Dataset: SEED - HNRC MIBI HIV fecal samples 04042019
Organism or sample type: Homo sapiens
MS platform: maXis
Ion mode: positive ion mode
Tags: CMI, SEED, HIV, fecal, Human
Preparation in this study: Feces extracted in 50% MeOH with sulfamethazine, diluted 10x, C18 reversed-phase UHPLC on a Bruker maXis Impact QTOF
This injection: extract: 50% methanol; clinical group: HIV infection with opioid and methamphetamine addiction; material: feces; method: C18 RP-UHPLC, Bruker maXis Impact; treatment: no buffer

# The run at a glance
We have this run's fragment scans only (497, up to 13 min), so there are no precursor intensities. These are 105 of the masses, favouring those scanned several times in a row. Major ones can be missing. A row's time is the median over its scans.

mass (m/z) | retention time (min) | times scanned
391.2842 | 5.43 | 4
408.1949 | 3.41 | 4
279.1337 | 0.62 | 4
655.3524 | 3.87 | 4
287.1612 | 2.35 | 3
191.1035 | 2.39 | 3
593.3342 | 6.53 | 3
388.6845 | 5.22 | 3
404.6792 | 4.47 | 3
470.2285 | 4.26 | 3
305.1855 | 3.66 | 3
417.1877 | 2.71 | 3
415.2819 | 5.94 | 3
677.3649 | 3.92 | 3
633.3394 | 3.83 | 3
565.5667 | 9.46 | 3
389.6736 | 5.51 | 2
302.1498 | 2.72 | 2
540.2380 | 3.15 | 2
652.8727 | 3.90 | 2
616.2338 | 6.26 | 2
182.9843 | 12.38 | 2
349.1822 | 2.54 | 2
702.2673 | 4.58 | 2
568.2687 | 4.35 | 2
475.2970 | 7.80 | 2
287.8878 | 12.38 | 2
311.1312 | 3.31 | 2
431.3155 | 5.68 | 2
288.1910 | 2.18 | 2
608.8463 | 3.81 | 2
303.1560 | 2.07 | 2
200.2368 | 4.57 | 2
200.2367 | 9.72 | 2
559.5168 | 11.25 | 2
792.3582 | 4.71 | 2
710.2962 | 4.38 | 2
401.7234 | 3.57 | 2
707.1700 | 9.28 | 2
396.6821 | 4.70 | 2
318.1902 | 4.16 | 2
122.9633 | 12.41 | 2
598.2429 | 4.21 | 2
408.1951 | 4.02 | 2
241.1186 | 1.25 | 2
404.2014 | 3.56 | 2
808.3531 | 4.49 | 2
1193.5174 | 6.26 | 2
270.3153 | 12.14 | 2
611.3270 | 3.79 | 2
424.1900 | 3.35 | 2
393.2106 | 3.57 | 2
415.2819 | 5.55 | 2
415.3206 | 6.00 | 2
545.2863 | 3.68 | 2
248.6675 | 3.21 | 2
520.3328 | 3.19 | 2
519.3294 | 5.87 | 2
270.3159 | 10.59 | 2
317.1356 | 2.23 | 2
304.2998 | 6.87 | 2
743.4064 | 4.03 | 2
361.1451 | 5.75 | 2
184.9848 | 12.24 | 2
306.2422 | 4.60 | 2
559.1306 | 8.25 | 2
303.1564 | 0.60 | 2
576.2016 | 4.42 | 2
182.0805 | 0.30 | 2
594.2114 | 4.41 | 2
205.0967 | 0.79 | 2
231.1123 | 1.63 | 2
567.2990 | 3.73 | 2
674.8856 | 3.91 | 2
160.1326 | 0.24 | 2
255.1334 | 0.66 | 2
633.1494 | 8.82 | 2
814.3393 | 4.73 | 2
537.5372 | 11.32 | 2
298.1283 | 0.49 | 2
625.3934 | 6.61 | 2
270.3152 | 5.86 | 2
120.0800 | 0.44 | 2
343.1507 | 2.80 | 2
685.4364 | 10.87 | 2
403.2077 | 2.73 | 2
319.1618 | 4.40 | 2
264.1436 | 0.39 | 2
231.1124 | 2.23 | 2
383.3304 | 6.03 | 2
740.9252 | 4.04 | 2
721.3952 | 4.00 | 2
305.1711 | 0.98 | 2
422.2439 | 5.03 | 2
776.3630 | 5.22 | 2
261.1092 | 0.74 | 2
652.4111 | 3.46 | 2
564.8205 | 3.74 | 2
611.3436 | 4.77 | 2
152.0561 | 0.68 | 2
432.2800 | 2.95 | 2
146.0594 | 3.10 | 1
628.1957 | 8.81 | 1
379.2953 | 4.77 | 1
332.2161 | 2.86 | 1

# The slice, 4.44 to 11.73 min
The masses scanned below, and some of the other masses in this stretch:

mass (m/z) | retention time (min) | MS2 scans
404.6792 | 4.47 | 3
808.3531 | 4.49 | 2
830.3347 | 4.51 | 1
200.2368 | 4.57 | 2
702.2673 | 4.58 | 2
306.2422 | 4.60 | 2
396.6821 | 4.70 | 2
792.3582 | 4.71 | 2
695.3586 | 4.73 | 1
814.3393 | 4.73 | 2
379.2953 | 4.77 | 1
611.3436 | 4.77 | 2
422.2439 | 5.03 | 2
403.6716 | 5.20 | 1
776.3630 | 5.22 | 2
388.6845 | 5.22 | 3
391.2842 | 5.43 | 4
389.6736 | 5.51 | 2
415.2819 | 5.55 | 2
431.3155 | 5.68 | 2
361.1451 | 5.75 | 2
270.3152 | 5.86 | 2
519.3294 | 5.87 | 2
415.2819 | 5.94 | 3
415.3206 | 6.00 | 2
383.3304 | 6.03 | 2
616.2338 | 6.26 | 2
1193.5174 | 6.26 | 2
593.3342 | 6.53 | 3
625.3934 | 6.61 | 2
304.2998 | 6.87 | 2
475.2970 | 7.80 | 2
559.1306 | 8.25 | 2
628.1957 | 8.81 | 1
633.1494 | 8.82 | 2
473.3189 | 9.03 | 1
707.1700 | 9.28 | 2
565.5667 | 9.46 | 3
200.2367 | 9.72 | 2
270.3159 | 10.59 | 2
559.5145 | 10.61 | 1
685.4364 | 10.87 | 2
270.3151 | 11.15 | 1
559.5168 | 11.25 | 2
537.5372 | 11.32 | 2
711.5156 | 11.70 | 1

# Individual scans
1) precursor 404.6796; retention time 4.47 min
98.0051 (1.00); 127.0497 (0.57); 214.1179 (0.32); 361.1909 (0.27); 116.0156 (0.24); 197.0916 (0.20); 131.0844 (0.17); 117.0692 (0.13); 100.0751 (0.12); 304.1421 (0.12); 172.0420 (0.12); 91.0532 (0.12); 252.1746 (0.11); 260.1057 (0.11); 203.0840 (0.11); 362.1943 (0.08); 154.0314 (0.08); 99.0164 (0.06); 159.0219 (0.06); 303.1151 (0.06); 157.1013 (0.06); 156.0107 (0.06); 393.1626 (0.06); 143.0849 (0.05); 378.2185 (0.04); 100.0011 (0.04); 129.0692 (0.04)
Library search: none. No confident formula. Fragments with one fitting formula: 131.0844 C10H11+, 127.0497 C5H7N2O2+, 117.0692 C9H9+, 100.0751 C5H10NO+, 91.0532 C7H7+.

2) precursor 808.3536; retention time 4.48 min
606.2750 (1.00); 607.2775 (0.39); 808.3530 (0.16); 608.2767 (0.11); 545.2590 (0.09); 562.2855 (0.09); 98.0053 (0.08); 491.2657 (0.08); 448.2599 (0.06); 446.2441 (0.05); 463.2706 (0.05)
Ion C40H54N7O7S2+, likely [M+H]+ of C40H53N7O7S2; structure open. Likely class: Carboxylic acids and derivatives.
Peaks: 98.0053 C4H4NS+ | 808.3530 C40H54N7O7S2+ (precursor)
Chance of each structure for C40H53N7O7S2 [M+H]+: 0.08 CN(Cc1csc(C(C)(C)OO)n1)C(=O)NC(CCN1CCOCC1)C(=O)NC(CCC(Cc1ccccc1)NC(=O)OCc1cncs1)Cc1ccccc1 (in silico) | 0.07 CN(Cc1csc(C(C)(O)CO)n1)C(=O)NC(CCN1CCOCC1)C(=O)NC(CCC(Cc1ccccc1)NC(=O)OCc1cncs1)Cc1ccccc1 (in silico) | 0.85 none of these

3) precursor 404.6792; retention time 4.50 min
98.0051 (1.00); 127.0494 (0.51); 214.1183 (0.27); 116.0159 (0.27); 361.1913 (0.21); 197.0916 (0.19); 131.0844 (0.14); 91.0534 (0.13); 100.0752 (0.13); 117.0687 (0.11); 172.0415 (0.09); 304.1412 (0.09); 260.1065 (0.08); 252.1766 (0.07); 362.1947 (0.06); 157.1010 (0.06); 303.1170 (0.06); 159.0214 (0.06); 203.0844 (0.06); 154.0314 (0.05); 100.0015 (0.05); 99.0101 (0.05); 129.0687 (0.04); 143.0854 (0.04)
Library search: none. No confident formula. Fragments with one fitting formula: 157.1010 C12H13+, 131.0844 C10H11+, 127.0494 C5H7N2O2+, 117.0687 C9H9+, 100.0752 C5H10NO+, 91.0534 C7H7+.

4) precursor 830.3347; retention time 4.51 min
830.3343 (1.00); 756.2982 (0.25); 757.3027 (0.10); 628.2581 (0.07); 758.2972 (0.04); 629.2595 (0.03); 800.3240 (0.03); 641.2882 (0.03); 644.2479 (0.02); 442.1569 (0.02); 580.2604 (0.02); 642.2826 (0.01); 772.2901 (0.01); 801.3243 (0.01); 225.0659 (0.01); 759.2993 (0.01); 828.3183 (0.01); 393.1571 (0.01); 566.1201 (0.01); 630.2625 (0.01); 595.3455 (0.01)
Comes out with scan 2, and together they fit one molecule, C40H53N7O7S2, as [M+H]+ there and [M+Na]+ here. So this ion is probably C40H53N7NaO7S2+.
Peaks: 756.2982 C39H46N7O5S2+ | 830.3343 C40H53N7NaO7S2+ (precursor)

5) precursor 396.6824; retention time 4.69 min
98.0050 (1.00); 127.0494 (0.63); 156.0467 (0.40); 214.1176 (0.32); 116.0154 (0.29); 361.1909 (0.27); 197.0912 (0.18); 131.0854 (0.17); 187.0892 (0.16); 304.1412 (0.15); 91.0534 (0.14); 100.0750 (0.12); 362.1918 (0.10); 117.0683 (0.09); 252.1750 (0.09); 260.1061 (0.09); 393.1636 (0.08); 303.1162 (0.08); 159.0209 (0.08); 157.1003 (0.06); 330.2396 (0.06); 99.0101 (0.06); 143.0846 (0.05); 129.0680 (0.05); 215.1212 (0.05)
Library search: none. No confident formula. Fragments with one fitting formula: 157.1003 C12H13+, 143.0846 C11H11+, 131.0854 C10H11+, 127.0494 C5H7N2O2+, 91.0534 C7H7+.

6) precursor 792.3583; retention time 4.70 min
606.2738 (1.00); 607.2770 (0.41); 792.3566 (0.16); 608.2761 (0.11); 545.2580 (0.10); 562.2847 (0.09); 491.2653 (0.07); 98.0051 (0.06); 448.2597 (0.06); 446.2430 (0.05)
[M+H]+ of C40H53N7O6S2; best candidate, uncertain: CN(Cc1csc(C(C)(C)O)n1)C(=O)NC(CCN1CCOCC1)C(=O)NC(CCC(Cc1ccccc1)NC(=O)OCc1cncs1)Cc1ccccc1.
Peaks: 98.0051 C4H4NS+ | 792.3566 C40H54N7O6S2+ (precursor)
Chance of each structure for C40H53N7O6S2 [M+H]+: 0.60 CN(Cc1csc(C(C)(C)O)n1)C(=O)NC(CCN1CCOCC1)C(=O)NC(CCC(Cc1ccccc1)NC(=O)OCc1cncs1)Cc1ccccc1 | 0.04 CC(CO)c1nc(CN(C)C(=O)NC(CCN2CCOCC2)C(=O)NC(CCC(Cc2ccccc2)NC(=O)OCc2cncs2)Cc2ccccc2)cs1 (in silico) | 0.36 none of these

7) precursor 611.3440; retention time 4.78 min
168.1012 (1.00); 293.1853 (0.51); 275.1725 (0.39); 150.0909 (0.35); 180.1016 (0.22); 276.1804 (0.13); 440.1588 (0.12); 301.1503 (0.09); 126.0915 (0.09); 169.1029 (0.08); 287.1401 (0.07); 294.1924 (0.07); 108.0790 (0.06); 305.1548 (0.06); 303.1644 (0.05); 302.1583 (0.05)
Ion C33H47N4O7+, likely [M+H]+ of C33H46N4O7; structure open. Likely class: Tetrapyrroles and derivatives. This scan alone may not settle the call.
Peaks: 126.0915 C7H12NO+ | 150.0909 C9H12NO+ | 168.1012 C9H14NO2+ | 180.1016 C10H14NO2+ | 276.1804 C13H26NO5+ | 293.1853 C16H25N2O3+ | 302.1583 C14H24NO6+ | 303.1644 C12H23N4O5+

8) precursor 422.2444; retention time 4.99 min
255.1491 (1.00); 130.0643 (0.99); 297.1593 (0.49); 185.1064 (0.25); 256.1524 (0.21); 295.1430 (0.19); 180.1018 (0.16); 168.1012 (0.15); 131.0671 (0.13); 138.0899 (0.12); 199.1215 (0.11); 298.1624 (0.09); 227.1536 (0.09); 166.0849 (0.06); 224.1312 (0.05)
Ion C25H32N3O3+, likely [M+H]+ of C25H31N3O3; structure open. This scan alone may not settle the call.
Peaks: 130.0643 C9H8N+ | 138.0899 C8H12NO+ | 166.0849 C9H12NO2+ | 168.1012 C9H14NO2+ | 180.1018 C10H14NO2+ | 185.1064 C12H13N2+ | 199.1215 C13H15N2+ | 227.1536 C15H19N2+ (C10H13NO3 lost) | 295.1430 C18H19N2O2+ (C7H13NO lost) | 297.1593 C18H21N2O2+ (C7H11NO lost)

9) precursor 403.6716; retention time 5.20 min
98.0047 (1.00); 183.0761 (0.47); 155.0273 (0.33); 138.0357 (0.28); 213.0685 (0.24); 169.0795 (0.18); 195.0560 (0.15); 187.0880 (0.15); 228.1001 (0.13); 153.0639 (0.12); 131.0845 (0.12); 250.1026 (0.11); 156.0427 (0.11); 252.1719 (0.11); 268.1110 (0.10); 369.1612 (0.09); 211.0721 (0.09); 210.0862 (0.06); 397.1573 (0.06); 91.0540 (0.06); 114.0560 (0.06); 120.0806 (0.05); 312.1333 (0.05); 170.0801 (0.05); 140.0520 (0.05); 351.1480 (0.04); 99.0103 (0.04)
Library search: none. No confident formula. Fragments with one fitting formula: 131.0845 C10H11+, 120.0806 C8H10N+, 91.0540 C7H7+.

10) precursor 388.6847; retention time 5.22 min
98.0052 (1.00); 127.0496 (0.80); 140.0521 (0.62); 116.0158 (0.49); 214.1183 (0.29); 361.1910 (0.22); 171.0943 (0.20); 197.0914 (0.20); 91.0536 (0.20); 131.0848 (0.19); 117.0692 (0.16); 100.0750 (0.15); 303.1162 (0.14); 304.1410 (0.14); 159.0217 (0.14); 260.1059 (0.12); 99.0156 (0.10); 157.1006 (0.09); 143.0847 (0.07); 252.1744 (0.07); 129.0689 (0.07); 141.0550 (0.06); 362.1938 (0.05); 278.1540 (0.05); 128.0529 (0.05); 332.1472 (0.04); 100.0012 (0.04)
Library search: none. No confident formula. Fragments with one fitting formula: 157.1006 C12H13+, 143.0847 C11H11+, 131.0848 C10H11+, 129.0689 C10H9+, 127.0496 C5H7N2O2+, 117.0692 C9H9+, 100.0750 C5H10NO+, 91.0536 C7H7+. Often a marker: 91.0536 (benzyl or tropylium); isomers are possible.

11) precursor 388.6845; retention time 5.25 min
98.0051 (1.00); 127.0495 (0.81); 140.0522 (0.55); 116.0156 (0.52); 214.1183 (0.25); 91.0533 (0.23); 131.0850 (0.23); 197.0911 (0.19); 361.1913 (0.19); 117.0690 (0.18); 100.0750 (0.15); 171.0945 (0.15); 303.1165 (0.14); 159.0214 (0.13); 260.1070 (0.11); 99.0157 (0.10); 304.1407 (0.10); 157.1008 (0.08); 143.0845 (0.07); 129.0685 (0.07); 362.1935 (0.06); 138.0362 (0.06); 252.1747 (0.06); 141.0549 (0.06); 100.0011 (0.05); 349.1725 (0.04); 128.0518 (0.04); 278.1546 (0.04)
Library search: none. No confident formula. Fragments with one fitting formula: 157.1008 C12H13+, 143.0845 C11H11+, 131.0850 C10H11+, 129.0685 C10H9+, 127.0495 C5H7N2O2+, 117.0690 C9H9+, 91.0533 C7H7+. Often a marker: 91.0533 (benzyl or tropylium); isomers are possible.

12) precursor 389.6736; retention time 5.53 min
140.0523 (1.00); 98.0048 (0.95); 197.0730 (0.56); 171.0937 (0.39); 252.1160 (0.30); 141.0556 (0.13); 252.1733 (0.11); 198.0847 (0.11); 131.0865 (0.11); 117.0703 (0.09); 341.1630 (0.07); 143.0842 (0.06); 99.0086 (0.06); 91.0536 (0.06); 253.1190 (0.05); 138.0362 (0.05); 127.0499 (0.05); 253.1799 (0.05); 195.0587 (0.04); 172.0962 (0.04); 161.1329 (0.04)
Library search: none. No confident formula. Fragments with one fitting formula: 143.0842 C11H11+, 91.0536 C7H7+.

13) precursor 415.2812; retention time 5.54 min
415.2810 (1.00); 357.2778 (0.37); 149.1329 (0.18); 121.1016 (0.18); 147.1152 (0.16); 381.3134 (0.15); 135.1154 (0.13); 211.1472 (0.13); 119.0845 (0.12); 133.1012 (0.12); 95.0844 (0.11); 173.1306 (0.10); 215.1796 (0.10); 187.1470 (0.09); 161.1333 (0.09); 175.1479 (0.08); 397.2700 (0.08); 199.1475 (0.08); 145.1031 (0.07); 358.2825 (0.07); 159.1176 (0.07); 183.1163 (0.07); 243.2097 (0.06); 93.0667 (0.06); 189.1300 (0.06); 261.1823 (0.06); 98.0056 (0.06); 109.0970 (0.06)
[M+Na]+ of C24H40O4; a weak lead is ChenoDeoxyCholic acid, CC(CCC(=O)O)C1CCC2C3C(O)CC4CC(O)CCC4(C)C3CCC12C or something close to it. Likely class: Steroids and steroid derivatives.
Peaks: 95.0844 C7H11+ | 119.0845 C9H11+ | 133.1012 C10H13+ | 135.1154 C10H15+ | 147.1152 C11H15+ | 173.1306 C13H17+ | 175.1479 C13H19+ | 183.1163 C14H15+ | 187.1470 C14H19+ | 199.1475 C15H19+ | 211.1472 C16H19+ | 243.2097 C18H27+ (C6H13NaO4 lost) | 357.2778 C24H37O2+ | 397.2700 C24H38NaO3+ (H2O lost) | 415.2810 C24H40NaO4+ (precursor)
Chance of each structure for C24H40O4 [M+Na]+: 0.07 Deoxycholic acid, CC(CCC(=O)O)C1CCC2C3CCC4CC(O)CCC4(C)C3CC(O)C12C | 0.07 ChenoDeoxyCholic acid, CC(CCC(=O)O)C1CCC2C3C(O)CC4CC(O)CCC4(C)C3CCC12C | 0.03 Hyodeoxycholic acid, CC(CCC(=O)O)C1CCC2C3CC(O)C4CC(O)CCC4(C)C3CCC12C | 0.83 none of these

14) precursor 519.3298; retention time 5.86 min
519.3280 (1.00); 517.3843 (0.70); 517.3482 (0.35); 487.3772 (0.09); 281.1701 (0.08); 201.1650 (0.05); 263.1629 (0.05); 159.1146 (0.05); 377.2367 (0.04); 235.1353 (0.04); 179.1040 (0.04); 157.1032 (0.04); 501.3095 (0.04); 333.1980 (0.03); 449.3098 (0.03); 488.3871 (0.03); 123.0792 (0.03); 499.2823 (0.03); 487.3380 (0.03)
Ion formula probably C30H47O7+. This scan alone may not settle the call.

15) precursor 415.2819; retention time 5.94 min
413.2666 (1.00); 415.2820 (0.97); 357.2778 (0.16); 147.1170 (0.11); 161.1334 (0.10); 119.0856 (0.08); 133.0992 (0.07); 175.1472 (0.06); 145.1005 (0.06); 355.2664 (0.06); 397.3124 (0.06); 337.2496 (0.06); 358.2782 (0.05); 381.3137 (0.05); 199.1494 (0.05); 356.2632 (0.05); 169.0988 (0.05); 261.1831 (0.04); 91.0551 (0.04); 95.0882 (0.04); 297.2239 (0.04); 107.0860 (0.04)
Ion formula C24H40NaO4+; adduct and structure open. This scan alone may not settle the call.

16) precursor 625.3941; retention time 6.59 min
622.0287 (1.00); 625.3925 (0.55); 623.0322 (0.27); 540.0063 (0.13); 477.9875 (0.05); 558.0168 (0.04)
Ion formula probably C32H58NaO10+. Another ion of the same compound would help confirm this. Much of the strong signal is not assigned to this ion.

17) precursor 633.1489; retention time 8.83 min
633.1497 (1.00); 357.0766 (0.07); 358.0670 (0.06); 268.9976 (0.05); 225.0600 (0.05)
Likely siloxane background ion. This scan alone may not settle the call.

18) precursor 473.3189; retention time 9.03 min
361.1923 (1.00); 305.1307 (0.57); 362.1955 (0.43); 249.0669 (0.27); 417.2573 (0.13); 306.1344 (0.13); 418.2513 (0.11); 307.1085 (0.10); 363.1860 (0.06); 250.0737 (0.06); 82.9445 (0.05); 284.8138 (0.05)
Ion formula probably C29H46O3P+. This scan alone may not settle the call.

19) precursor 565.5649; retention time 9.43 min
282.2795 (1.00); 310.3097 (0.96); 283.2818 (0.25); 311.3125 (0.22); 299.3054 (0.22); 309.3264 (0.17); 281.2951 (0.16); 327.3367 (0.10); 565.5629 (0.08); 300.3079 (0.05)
Ion formula probably C36H73N2O2+. The call may need more than this one scan.

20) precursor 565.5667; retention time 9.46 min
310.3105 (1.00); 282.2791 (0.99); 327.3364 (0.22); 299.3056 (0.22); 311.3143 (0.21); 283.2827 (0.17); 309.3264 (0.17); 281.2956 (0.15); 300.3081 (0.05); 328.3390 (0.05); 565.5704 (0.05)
Ion formula probably C36H73N2O2+. The call may need more than this one scan.

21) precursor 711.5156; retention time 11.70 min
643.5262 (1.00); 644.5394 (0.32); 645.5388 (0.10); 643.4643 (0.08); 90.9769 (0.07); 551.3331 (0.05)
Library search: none. Tentative formulas, best first: C41H76O5PS+ 0.11.

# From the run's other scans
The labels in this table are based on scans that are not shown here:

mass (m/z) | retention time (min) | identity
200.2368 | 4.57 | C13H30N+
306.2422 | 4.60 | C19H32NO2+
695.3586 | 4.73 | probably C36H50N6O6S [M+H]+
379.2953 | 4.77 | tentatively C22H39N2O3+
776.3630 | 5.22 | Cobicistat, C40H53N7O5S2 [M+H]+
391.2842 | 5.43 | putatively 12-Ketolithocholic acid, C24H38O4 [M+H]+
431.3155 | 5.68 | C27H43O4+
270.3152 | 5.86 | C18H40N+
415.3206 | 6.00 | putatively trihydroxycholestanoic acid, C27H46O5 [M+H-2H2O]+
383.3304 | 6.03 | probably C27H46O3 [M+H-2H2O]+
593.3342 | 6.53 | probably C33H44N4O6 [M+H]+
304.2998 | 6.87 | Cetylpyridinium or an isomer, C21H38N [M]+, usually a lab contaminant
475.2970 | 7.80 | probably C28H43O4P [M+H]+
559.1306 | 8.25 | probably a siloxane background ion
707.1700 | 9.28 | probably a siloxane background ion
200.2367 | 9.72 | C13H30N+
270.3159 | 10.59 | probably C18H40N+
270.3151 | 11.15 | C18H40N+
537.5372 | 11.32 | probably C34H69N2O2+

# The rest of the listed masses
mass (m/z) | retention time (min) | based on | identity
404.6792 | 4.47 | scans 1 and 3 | not assigned
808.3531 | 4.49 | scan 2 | probably C40H53N7O7S2 [M+H]+
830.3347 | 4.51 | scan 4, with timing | probably [M+Na]+ of the molecule that gives 808.3531 (C40H53N7O7S2)
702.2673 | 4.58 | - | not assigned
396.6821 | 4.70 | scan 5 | not assigned
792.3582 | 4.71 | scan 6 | tentatively CN(Cc1csc(C(C)(C)O)n1)C(=O)NC(CCN1CCOCC1)C(=O)NC(CCC(Cc1ccccc1)NC(=O)OCc1cncs1)Cc1ccccc1, C40H53N7O6S2 [M+H]+
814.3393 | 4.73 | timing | probably [M+Na]+ of the molecule that gives 792.3582 (C40H53N7O6S2)
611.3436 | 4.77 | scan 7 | probably C33H46N4O7 [M+H]+
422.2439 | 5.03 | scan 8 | probably C25H31N3O3 [M+H]+
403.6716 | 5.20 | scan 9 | not assigned
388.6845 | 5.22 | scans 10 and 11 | not assigned
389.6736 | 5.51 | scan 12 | not assigned
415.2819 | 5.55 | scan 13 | tentatively ChenoDeoxyCholic acid or an isomer, C24H40O4 [M+Na]+
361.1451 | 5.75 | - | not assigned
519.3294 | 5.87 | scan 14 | tentatively C30H47O7+
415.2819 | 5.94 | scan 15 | probably C24H40NaO4+
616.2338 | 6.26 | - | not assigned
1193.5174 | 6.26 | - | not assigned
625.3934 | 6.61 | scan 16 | tentatively C32H58NaO10+ (the spectrum may be mixed)
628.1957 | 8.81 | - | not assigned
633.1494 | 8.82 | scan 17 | probably a siloxane background ion
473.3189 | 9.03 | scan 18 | tentatively C29H46O3P+
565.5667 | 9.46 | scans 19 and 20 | tentatively C36H73N2O2+
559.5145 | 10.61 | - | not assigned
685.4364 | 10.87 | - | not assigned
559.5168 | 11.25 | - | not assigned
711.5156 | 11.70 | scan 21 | not assigned

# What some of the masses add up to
- At 4.49 min, 2 masses probably come from one molecule, C40H53N7O7S2: 808.3531 [M+H]+ and 830.3347 [M+Na]+.
- At 4.71 min, 2 masses probably come from one molecule, tentatively CN(Cc1csc(C(C)(C)O)n1)C(=O)NC(CCN1CCOCC1)C(=O)NC(CCC(Cc1ccccc1)NC(=O)OCc1cncs1)Cc1ccccc1 (C40H53N7O6S2): 792.3582 [M+H]+ and 814.3393 [M+Na]+.